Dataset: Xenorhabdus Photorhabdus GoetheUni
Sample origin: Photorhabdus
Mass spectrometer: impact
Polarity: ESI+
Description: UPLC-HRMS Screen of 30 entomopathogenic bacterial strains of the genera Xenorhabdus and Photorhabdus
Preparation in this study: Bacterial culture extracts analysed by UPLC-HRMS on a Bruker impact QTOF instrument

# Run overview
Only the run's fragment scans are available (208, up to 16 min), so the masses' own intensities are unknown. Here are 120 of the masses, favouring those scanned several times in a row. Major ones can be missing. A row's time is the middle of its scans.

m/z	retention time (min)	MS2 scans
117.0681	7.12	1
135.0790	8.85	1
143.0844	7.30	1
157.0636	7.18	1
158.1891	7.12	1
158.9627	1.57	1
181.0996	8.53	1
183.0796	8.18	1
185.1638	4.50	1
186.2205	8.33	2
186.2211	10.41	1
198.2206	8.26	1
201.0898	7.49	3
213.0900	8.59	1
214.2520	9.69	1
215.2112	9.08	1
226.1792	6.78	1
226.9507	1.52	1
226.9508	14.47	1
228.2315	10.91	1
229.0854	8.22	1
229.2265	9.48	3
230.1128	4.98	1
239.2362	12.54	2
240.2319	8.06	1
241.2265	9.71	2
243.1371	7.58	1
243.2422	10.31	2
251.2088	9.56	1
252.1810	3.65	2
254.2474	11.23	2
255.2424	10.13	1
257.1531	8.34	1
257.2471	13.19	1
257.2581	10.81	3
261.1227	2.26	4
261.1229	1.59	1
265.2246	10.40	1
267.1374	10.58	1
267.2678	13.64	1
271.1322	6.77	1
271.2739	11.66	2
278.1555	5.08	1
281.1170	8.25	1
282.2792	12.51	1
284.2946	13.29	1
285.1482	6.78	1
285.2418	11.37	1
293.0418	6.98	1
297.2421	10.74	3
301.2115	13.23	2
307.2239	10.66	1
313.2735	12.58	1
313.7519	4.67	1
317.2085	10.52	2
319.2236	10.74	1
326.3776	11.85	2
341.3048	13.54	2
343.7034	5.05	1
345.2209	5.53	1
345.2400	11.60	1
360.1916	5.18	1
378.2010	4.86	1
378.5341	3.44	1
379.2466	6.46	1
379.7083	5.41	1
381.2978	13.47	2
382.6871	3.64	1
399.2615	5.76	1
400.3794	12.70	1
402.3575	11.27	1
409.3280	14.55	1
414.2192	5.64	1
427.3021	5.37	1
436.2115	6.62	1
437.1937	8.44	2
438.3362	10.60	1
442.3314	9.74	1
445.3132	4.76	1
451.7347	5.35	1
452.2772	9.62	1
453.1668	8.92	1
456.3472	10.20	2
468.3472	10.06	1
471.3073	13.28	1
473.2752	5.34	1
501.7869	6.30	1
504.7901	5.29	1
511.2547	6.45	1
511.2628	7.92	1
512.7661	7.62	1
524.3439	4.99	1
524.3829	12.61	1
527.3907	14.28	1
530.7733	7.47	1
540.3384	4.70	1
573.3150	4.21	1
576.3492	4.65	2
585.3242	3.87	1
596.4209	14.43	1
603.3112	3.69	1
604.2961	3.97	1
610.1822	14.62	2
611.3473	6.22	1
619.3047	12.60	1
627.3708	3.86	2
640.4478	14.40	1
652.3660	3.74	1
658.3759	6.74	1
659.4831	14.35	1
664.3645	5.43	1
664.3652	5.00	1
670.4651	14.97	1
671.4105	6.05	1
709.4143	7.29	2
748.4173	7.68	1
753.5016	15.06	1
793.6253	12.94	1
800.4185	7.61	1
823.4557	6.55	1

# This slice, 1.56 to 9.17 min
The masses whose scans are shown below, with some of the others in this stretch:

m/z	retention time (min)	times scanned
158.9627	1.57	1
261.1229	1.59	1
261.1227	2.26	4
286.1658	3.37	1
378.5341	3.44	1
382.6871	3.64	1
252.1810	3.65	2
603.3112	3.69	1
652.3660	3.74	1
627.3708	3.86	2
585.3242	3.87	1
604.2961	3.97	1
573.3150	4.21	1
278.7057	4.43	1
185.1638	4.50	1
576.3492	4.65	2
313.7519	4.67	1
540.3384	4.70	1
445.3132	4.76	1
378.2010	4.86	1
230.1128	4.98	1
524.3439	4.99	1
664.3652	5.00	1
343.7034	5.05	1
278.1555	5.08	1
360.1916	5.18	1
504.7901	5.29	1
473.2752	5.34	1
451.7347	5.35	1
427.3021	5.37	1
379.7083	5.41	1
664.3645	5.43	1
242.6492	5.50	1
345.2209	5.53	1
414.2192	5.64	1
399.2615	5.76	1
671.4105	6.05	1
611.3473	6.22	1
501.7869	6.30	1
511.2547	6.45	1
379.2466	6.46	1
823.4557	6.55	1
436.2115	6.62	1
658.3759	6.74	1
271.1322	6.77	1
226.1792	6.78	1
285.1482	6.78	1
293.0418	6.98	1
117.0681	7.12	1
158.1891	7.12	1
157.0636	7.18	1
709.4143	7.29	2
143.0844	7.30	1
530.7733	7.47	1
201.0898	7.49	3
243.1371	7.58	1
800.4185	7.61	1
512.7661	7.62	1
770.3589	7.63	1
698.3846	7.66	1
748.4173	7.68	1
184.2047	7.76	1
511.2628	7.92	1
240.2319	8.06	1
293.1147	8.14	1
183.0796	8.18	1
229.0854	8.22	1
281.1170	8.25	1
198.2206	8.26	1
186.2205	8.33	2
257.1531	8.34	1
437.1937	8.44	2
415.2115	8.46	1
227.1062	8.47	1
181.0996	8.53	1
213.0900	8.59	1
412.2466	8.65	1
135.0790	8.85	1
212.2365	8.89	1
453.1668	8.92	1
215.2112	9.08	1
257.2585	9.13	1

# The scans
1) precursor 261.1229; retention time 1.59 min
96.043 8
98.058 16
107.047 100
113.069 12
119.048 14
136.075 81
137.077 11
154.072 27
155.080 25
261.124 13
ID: Tentative: cyclo(tyrosyl-prolyl) (C14H16N2O3, [M+H]+), O=C1C(Cc2ccc(O)cc2)N=C(O)C2CCCN12, or a close isomer. (Organic acids and derivatives / Carboxylic acids and derivatives).
Fragment ions: 155.080 = C7H11N2O2+ (loss of C7H6O); 136.075 = C8H10NO+ (loss of C6H7NO2); 119.048 = C8H7O+ (loss of C6H10N2O2); 113.069 = C5H9N2O+ (loss of C9H8O2); 107.047 = C7H7O+ (loss of C7H10N2O2); 98.058 = C5H8NO+ (loss of C9H9NO2)

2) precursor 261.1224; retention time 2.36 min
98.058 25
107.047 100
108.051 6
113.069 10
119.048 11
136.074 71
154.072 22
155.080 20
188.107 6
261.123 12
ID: Putatively cyclo(tyrosyl-prolyl) (C14H16N2O3, [M+H]+): O=C1C(Cc2ccc(O)cc2)N=C(O)C2CCCN12.
Fragment ions: 261.123 = precursor; 188.107 = C12H14NO+ (loss of C2H3NO2); 155.080 = C7H11N2O2+ (*C1N=C(O)C2CCCN2C1=O); 136.074 = C8H10NO+ tyrosine immonium; 119.048 = C8H7O+ (loss of C6H10N2O2); 113.069 = C5H9N2O+ (loss of C9H8O2); 107.047 = C7H7O+ hydroxybenzyl; 98.058 = C5H8NO+ (loss of C9H9NO2)

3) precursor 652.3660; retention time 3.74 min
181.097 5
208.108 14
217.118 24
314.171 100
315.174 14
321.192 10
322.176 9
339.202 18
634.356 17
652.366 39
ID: Likely formula C30H49N7O9 ([M+H]+, ion C30H50N7O9+). Confidence 0.95. Class: Polypeptides.
Fragment ions: 652.366 = precursor; 634.356 = C30H48N7O8+ (loss of H2O); 181.097 = C9H13N2O2+
Chance of each structure for C30H49N7O9 [M+H]+: CC(C)CC(NC(=O)C1CCCN1C(=O)C(N)CCC(N)=O)C(=O)N1CCCC1C(=O)N1CCCC1C(=O)NC(C(=O)O)C(C)O (in silico): 16%; other: 84%

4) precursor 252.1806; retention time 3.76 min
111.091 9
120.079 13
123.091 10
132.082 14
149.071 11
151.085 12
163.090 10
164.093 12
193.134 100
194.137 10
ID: Ion formula probably C12H22N5O+. Confidence 0.63.
Fragment ions: 193.134 = C11H17N2O+ (loss of CH5N3); 151.085 = C8H11N2O+ (loss of C4H11N3); 149.071 = C8H9N2O+ (loss of C4H13N3); 123.091 = C7H11N2+ (loss of C5H11N3O); 120.079 = C8H10N+ (loss of C4H12N4O); 111.091 = C6H11N2+ (loss of C6H11N3O)
Chance of each structure for C12H21N5O [M+H]+: Arglecin, CC(C)Cc1ncc(CCCNC(=N)N)[nH]c1=O: 14%; CC(C)C1C(=O)C(CCCNC(=N)N)=NC=C1N: 3%; other: 83%

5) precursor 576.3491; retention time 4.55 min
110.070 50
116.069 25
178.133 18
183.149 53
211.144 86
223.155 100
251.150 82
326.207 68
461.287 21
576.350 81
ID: Likely formula C28H45N7O6 ([M+H]+, ion C28H46N7O6+). Confidence 1.00.
Fragment ions: 576.350 = precursor; 183.149 = C10H19N2O+; 178.133 = C10H16N3+; 116.069 = C5H10NO2+; 110.070 = C5H8N3+
Chance of each structure for C28H45N7O6 [M+H]+: CC(C)CC(NC(=O)C1CCCN1C(=O)C(CC(C)C)NC(=O)C(N)Cc1cnc[nH]1)C(=O)N1CCCC1C(=O)O: 13%; CCC(C)C(NC(=O)C1CCCN1C(=O)C(NC(=O)C(N)Cc1cnc[nH]1)C(C)CC)C(=O)N1CCCC1C(=O)O (in silico): 4%; CCC(C)C(NC(=O)C(N)Cc1cnc[nH]1)C(=O)N1CCCC1C(=O)NC(CC(C)C)C(=O)N1CCCC1C(=O)O (in silico): 3%; other: 80%

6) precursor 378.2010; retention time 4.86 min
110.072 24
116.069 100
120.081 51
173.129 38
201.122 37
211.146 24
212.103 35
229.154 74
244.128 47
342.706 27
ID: By mass alone: 116.069 C5H10NO2+. No confident formula. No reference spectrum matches.

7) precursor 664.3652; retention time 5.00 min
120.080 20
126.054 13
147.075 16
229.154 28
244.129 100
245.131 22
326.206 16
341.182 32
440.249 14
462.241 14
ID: No confident formula. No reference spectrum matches.

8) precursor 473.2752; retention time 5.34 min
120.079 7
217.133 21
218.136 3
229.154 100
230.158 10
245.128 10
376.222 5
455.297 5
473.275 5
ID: Likely formula C25H36N4O5 ([M+H]+, ion C25H37N4O5+). Confidence 0.99. Class: Polypeptides.
Fragment ions: 473.275 = precursor; 376.222 = C20H30N3O4+ (loss of C5H7NO); 217.133 = C13H17N2O+; 120.079 = C8H10N+
Chance of each structure for C25H36N4O5 [M+H]+: CCC(C)C(NC(=O)C1CCCN1C(=O)C(Cc1ccccc1)NC(=O)C1CCCN1)C(=O)O (in silico): 19%; CC(C)CC(NC(=O)C1CCCN1C(=O)C(Cc1ccccc1)NC(=O)C1CCCN1)C(=O)O (in silico): 3%; other: 78%

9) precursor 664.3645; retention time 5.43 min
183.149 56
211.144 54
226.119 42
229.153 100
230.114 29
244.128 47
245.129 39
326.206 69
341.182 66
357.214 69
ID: No confident formula. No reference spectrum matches.

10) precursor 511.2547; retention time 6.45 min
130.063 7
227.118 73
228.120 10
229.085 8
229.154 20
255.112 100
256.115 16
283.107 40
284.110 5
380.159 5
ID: Likely formula C27H34N4O6 ([M+H]+, ion C27H35N4O6+). Confidence 0.94.
Fragment ions: 283.107 = C16H15N2O3+; 229.085 = C14H13O3+; 227.118 = C14H15N2O+; 130.063 = C9H8N+

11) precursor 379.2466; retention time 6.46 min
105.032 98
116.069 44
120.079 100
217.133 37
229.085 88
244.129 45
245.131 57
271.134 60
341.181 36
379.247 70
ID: By mass alone: 116.069 C5H10NO2+. Candidate ion formulas, none certain: C23H31N4O+ 0.12. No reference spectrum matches.

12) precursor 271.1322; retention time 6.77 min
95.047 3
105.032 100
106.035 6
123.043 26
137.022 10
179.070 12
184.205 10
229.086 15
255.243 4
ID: Ion formula probably C15H20NaO3+. Confidence 0.51.
Fragment ions: 179.070 = C10H11O3+ (loss of C5H9Na); 137.022 = C7H5O3+ (loss of C8H15Na); 123.043 = C7H7O2+ (loss of C8H13NaO)

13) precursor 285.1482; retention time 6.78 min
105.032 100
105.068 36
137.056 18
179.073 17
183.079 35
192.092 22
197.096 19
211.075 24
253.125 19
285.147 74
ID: Ion formula probably C18H21O3+. Confidence 0.64.
Fragment ions: 285.147 = precursor; 211.075 = C14H11O2+ (loss of C4H10O); 197.096 = C14H13O+ (loss of C4H8O2); 183.079 = C13H11O+ (loss of C5H10O2); 105.068 = C8H9+ (loss of C10H12O3); 105.032 = C7H5O+ (loss of C11H16O2)
Chance of each structure for C18H20O3 [M+H]+: 2,2-diethoxy-1,2-diphenylethanone, CCOC(OCC)(C(=O)c1ccccc1)c1ccccc1: 38%; ethyl 3-hydroxy-2-methyl-3,3-diphenylpropanoate, CCOC(=O)C(C)C(O)(c1ccccc1)c1ccccc1: 5%; 2-methoxy-1,2-diphenyl-2-propoxyethanone, CCCOC(OC)(C(=O)c1ccccc1)c1ccccc1: 4%; other: 53%

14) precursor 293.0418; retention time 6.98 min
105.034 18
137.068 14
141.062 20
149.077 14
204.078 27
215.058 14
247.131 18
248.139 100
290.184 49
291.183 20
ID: Ion formula C15H10NaO5+; adduct and structure open. Another ion of the same compound would help confirm this. Some main peaks are unassigned, so the spectrum may be mixed.

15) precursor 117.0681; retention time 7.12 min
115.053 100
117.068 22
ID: Ion formula probably C9H9+. Possibly formed in the source.

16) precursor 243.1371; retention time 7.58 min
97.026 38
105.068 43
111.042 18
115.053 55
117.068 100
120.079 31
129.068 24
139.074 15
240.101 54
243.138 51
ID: Ion formula C16H19O2+; adduct and structure open. Confidence 0.99.
Fragment ions: 243.138 = precursor; 139.074 = C8H11O2+ (loss of C8H8); 129.068 = C10H9+ (loss of C6H10O2); 117.068 = C9H9+ (loss of C7H10O2); 115.053 = C9H7+ (loss of C7H12O2); 111.042 = C6H7O2+ (loss of C10H12); 105.068 = C8H9+ (loss of C8H10O2); 97.026 = C5H5O2+ (loss of C11H14)

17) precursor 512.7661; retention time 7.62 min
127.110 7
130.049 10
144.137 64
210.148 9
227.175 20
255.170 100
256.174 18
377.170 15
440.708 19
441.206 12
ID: No confident formula. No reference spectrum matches.

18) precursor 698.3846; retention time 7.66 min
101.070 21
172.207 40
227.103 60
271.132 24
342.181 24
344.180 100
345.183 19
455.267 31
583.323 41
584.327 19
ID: By mass alone: 101.070 C4H9N2O+. No confident formula. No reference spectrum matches.

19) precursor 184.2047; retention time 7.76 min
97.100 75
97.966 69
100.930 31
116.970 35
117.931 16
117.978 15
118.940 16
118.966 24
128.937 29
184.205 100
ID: By mass alone: 97.100 C7H13+. No confident formula. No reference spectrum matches.

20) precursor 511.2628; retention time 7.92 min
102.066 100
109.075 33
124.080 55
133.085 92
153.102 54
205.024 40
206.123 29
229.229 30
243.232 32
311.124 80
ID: By mass alone: 153.102 C8H13N2O+. No confident formula. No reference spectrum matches.

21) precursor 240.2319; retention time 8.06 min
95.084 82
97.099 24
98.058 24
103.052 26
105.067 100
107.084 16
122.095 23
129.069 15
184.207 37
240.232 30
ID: Ion formula probably C15H30NO+. Confidence 0.80.
Fragment ions: 240.232 = precursor; 122.095 = C8H12N+; 107.084 = C8H11+; 105.067 = C8H9+; 98.058 = C5H8NO+ (loss of C10H22); 97.099 = C7H13+ (loss of C8H17NO); 95.084 = C7H11+ (loss of C8H19NO)

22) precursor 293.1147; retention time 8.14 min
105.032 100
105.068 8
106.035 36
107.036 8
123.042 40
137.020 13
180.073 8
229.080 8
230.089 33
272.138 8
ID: Candidate ion formulas, none certain: C11H21N2O5S+ 0.09. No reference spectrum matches.

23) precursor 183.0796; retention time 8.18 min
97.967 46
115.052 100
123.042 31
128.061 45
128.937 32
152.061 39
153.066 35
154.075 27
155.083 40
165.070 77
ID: Ion formula C13H11O+; adduct and structure open.

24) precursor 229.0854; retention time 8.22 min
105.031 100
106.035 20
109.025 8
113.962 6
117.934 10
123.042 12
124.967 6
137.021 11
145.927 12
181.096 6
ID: Likely formula C14H12O3 ([M+H]+, ion C14H13O3+). Confidence 0.71.
Fragment ions: 137.021 = C7H5O3+ (loss of C7H8); 123.042 = C7H7O2+ (loss of C7H6O); 105.031 = C7H5O+ (loss of C7H8O2)
Chance of each structure for C14H12O3 [M+H]+: Benzilic acid, O=C(O)C(O)(c1ccccc1)c1ccccc1: 7%; 2-Methoxyphenyl benzoate, COc1ccccc1OC(=O)c1ccccc1: 3%; other: 90%

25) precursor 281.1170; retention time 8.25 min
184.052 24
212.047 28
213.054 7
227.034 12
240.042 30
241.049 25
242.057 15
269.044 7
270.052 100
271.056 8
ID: Likely metal adduct ion. Confidence 0.71.

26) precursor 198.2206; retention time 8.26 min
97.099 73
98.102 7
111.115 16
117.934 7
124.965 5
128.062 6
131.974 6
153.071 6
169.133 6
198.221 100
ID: Ion formula C13H28N+; adduct and structure open. Confidence 0.94.
Fragment ions: 198.221 = precursor; 111.115 = C8H15+ (loss of C5H13N); 97.099 = C7H13+ (loss of C6H15N)

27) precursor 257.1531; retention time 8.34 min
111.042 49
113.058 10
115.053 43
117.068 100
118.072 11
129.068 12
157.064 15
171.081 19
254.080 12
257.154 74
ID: Ion formula probably C17H21O2+. Another ion of the same compound would help confirm this. Confidence 0.68.
Fragment ions: 257.154 = precursor; 171.081 = C12H11O+ (loss of C5H10O); 157.064 = C11H9O+ (loss of C6H12O); 129.068 = C10H9+ (loss of C7H12O2); 117.068 = C9H9+ (loss of C8H12O2); 115.053 = C9H7+ (loss of C8H14O2); 113.058 = C6H9O2+ (loss of C11H12); 111.042 = C6H7O2+ (loss of C11H14)

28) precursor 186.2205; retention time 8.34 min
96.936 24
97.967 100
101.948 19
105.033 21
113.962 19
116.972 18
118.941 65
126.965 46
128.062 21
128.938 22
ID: Ion formula probably C12H28N+. Some main peaks are unassigned, so the spectrum may be mixed.

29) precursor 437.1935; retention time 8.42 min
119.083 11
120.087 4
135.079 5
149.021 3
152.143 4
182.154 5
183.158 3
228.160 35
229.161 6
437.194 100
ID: Ion formula probably C24H30NaO6+. Another ion of the same compound would help confirm this.

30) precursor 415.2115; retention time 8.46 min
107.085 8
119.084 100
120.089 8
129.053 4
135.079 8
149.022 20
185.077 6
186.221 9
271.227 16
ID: Likely formula C24H30O6 ([M+H]+, ion C24H31O6+). Confidence 0.76.
Fragment ions: 185.077 = C9H13O4+; 149.022 = C8H5O3+; 135.079 = C9H11O+; 119.084 = C9H11+; 107.085 = C8H11+

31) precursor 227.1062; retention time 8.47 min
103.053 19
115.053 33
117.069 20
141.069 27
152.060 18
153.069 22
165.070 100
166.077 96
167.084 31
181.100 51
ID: Ion formula C15H15O2+; adduct and structure open. Confidence 1.00.
Fragment ions: 181.100 = C14H13+ (loss of CH2O2); 167.084 = C13H11+ (loss of C2H4O2); 165.070 = C13H9+ (loss of C2H6O2); 153.069 = C12H9+ (loss of C3H6O2); 141.069 = C11H9+ (loss of C4H6O2); 117.069 = C9H9+ (loss of C6H6O2); 115.053 = C9H7+ (loss of C6H8O2); 103.053 = C8H7+ (loss of C7H8O2)

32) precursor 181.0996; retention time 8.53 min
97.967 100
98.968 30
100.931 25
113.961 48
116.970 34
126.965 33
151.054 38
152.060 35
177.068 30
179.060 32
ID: Ion formula probably C14H13+. Possibly formed in the source. Some main peaks are unassigned, so the spectrum may be mixed.

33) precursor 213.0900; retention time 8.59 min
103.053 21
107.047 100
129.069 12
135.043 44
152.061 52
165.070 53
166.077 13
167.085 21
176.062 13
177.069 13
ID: Ion formula C14H13O2+; adduct and structure open. Confidence 1.00.
Fragment ions: 177.069 = C14H9+ (loss of 2 H2O); 167.085 = C13H11+ (loss of CH2O2); 165.070 = C13H9+ (loss of CH4O2); 135.043 = C8H7O2+ (loss of C6H6); 129.069 = C10H9+ (loss of C4H4O2); 107.047 = C7H7O+ (loss of C7H6O); 103.053 = C8H7+ (loss of C6H6O2)

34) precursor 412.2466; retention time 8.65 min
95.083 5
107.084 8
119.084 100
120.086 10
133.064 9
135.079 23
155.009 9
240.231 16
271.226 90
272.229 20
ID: Tentatively the lipid LPE 13:0 (C18H38NO7P, [M+H]+). Confidence 0.52.
Fragment ions: 271.226 = C16H31O3+ (loss of C2H8NO4P); 240.231 = C15H30NO+ (loss of C3H9O6P); 155.009 = C3H8O5P+; 135.079 = C9H11O+; 133.064 = C9H9O+; 119.084 = C9H11+; 107.084 = C8H11+; 95.083 = C7H11+

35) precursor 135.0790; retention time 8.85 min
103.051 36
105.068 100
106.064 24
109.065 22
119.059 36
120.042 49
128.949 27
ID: Ion formula probably C9H11O+. A better scan would help confirm this. Some main peaks are unassigned, so the spectrum may be mixed.

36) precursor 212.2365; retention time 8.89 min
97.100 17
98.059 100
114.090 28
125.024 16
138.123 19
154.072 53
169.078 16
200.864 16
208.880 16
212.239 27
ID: Ion formula probably C14H30N+. A better scan would help confirm this. Some main peaks are unassigned, so the spectrum may be mixed.

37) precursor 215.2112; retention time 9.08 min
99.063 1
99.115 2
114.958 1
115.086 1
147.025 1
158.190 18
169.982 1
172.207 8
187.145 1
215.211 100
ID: By mass alone: 158.190 C10H24N+, 115.086 C5H11N2O+, 99.115 C7H15+. No confident formula. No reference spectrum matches.

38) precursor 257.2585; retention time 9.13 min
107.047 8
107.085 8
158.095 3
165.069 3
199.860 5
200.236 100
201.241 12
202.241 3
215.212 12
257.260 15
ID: Mass differences fit C3H6 to 215.212. Candidate ion formulas, none certain: C15H33N2O+ 0.13. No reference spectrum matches.

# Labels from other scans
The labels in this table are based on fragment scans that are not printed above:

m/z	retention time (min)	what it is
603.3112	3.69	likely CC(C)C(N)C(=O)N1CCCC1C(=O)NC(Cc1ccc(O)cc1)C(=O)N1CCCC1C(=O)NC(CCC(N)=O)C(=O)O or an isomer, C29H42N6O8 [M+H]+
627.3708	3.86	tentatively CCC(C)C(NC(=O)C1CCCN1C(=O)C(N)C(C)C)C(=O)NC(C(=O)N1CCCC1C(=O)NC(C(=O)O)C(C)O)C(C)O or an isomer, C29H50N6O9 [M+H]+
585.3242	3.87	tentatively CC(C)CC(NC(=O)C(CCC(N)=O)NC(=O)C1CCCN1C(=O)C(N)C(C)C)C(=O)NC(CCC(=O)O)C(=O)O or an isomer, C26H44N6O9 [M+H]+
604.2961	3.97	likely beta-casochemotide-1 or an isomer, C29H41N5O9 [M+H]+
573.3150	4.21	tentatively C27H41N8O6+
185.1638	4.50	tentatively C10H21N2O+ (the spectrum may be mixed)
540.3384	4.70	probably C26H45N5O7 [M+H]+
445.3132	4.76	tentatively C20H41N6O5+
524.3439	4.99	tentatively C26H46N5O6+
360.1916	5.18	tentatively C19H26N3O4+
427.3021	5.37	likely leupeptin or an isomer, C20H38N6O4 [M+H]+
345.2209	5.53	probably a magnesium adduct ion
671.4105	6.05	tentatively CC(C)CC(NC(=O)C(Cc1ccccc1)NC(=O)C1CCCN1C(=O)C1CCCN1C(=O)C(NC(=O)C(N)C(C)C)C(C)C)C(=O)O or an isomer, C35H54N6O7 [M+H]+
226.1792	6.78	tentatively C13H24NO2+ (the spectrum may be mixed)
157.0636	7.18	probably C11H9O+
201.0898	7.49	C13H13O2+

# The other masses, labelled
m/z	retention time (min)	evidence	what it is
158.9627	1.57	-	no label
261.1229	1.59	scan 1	tentatively cyclo(tyrosyl-prolyl) or an isomer, C14H16N2O3 [M+H]+
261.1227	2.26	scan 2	putatively cyclo(tyrosyl-prolyl), C14H16N2O3 [M+H]+
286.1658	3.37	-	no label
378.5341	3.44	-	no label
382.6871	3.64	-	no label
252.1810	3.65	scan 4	tentatively C12H22N5O+
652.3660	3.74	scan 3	probably C30H49N7O9 [M+H]+
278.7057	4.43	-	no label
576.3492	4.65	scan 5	probably C28H45N7O6 [M+H]+
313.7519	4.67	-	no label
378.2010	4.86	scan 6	no label
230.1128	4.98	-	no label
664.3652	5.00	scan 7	no label
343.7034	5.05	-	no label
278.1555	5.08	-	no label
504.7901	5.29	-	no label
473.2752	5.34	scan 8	probably C25H36N4O5 [M+H]+
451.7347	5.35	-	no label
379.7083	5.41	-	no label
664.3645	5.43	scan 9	no label
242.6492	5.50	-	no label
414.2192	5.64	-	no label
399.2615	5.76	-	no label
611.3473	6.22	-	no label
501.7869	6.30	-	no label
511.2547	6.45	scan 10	probably C27H34N4O6 [M+H]+
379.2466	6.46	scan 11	no label
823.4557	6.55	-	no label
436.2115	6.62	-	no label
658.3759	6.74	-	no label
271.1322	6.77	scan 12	tentatively C15H20NaO3+
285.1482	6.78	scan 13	tentatively C18H21O3+
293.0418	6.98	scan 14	probably C15H10NaO5+ (the spectrum may be mixed)
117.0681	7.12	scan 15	tentatively C9H9+
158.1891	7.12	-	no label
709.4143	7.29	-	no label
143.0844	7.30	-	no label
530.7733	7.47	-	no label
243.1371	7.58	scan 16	C16H19O2+
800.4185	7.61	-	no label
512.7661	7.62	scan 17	no label
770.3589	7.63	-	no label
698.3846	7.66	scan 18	no label
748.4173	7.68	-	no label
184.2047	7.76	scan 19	no label
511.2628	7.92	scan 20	no label
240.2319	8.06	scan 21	tentatively C15H30NO+
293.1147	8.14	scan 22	no label
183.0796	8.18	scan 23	probably C13H11O+
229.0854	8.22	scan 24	probably C14H12O3 [M+H]+
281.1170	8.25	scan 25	probably a metal adduct ion
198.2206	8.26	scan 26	C13H28N+
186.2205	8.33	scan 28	tentatively C12H28N+ (the spectrum may be mixed)
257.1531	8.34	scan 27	tentatively C17H21O2+
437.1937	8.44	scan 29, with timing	probably [M+Na]+ of the molecule that gives 415.2115 (C24H30O6)
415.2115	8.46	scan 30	probably C24H30O6 [M+H]+
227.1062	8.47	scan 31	C15H15O2+
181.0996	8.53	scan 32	tentatively C14H13+ (the spectrum may be mixed)
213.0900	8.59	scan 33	C14H13O2+
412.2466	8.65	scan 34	tentatively LPE 13:0, C18H38NO7P [M+H]+, often an added standard
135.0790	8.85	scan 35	tentatively C9H11O+ (the spectrum may be mixed)
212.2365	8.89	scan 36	tentatively C14H30N+ (the spectrum may be mixed)
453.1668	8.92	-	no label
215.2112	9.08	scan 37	no label
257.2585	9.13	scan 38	no label

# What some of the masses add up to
- At 8.46 min, 2 masses probably come from one molecule, C24H30O6: 415.2115 [M+H]+ and 437.1937 [M+Na]+.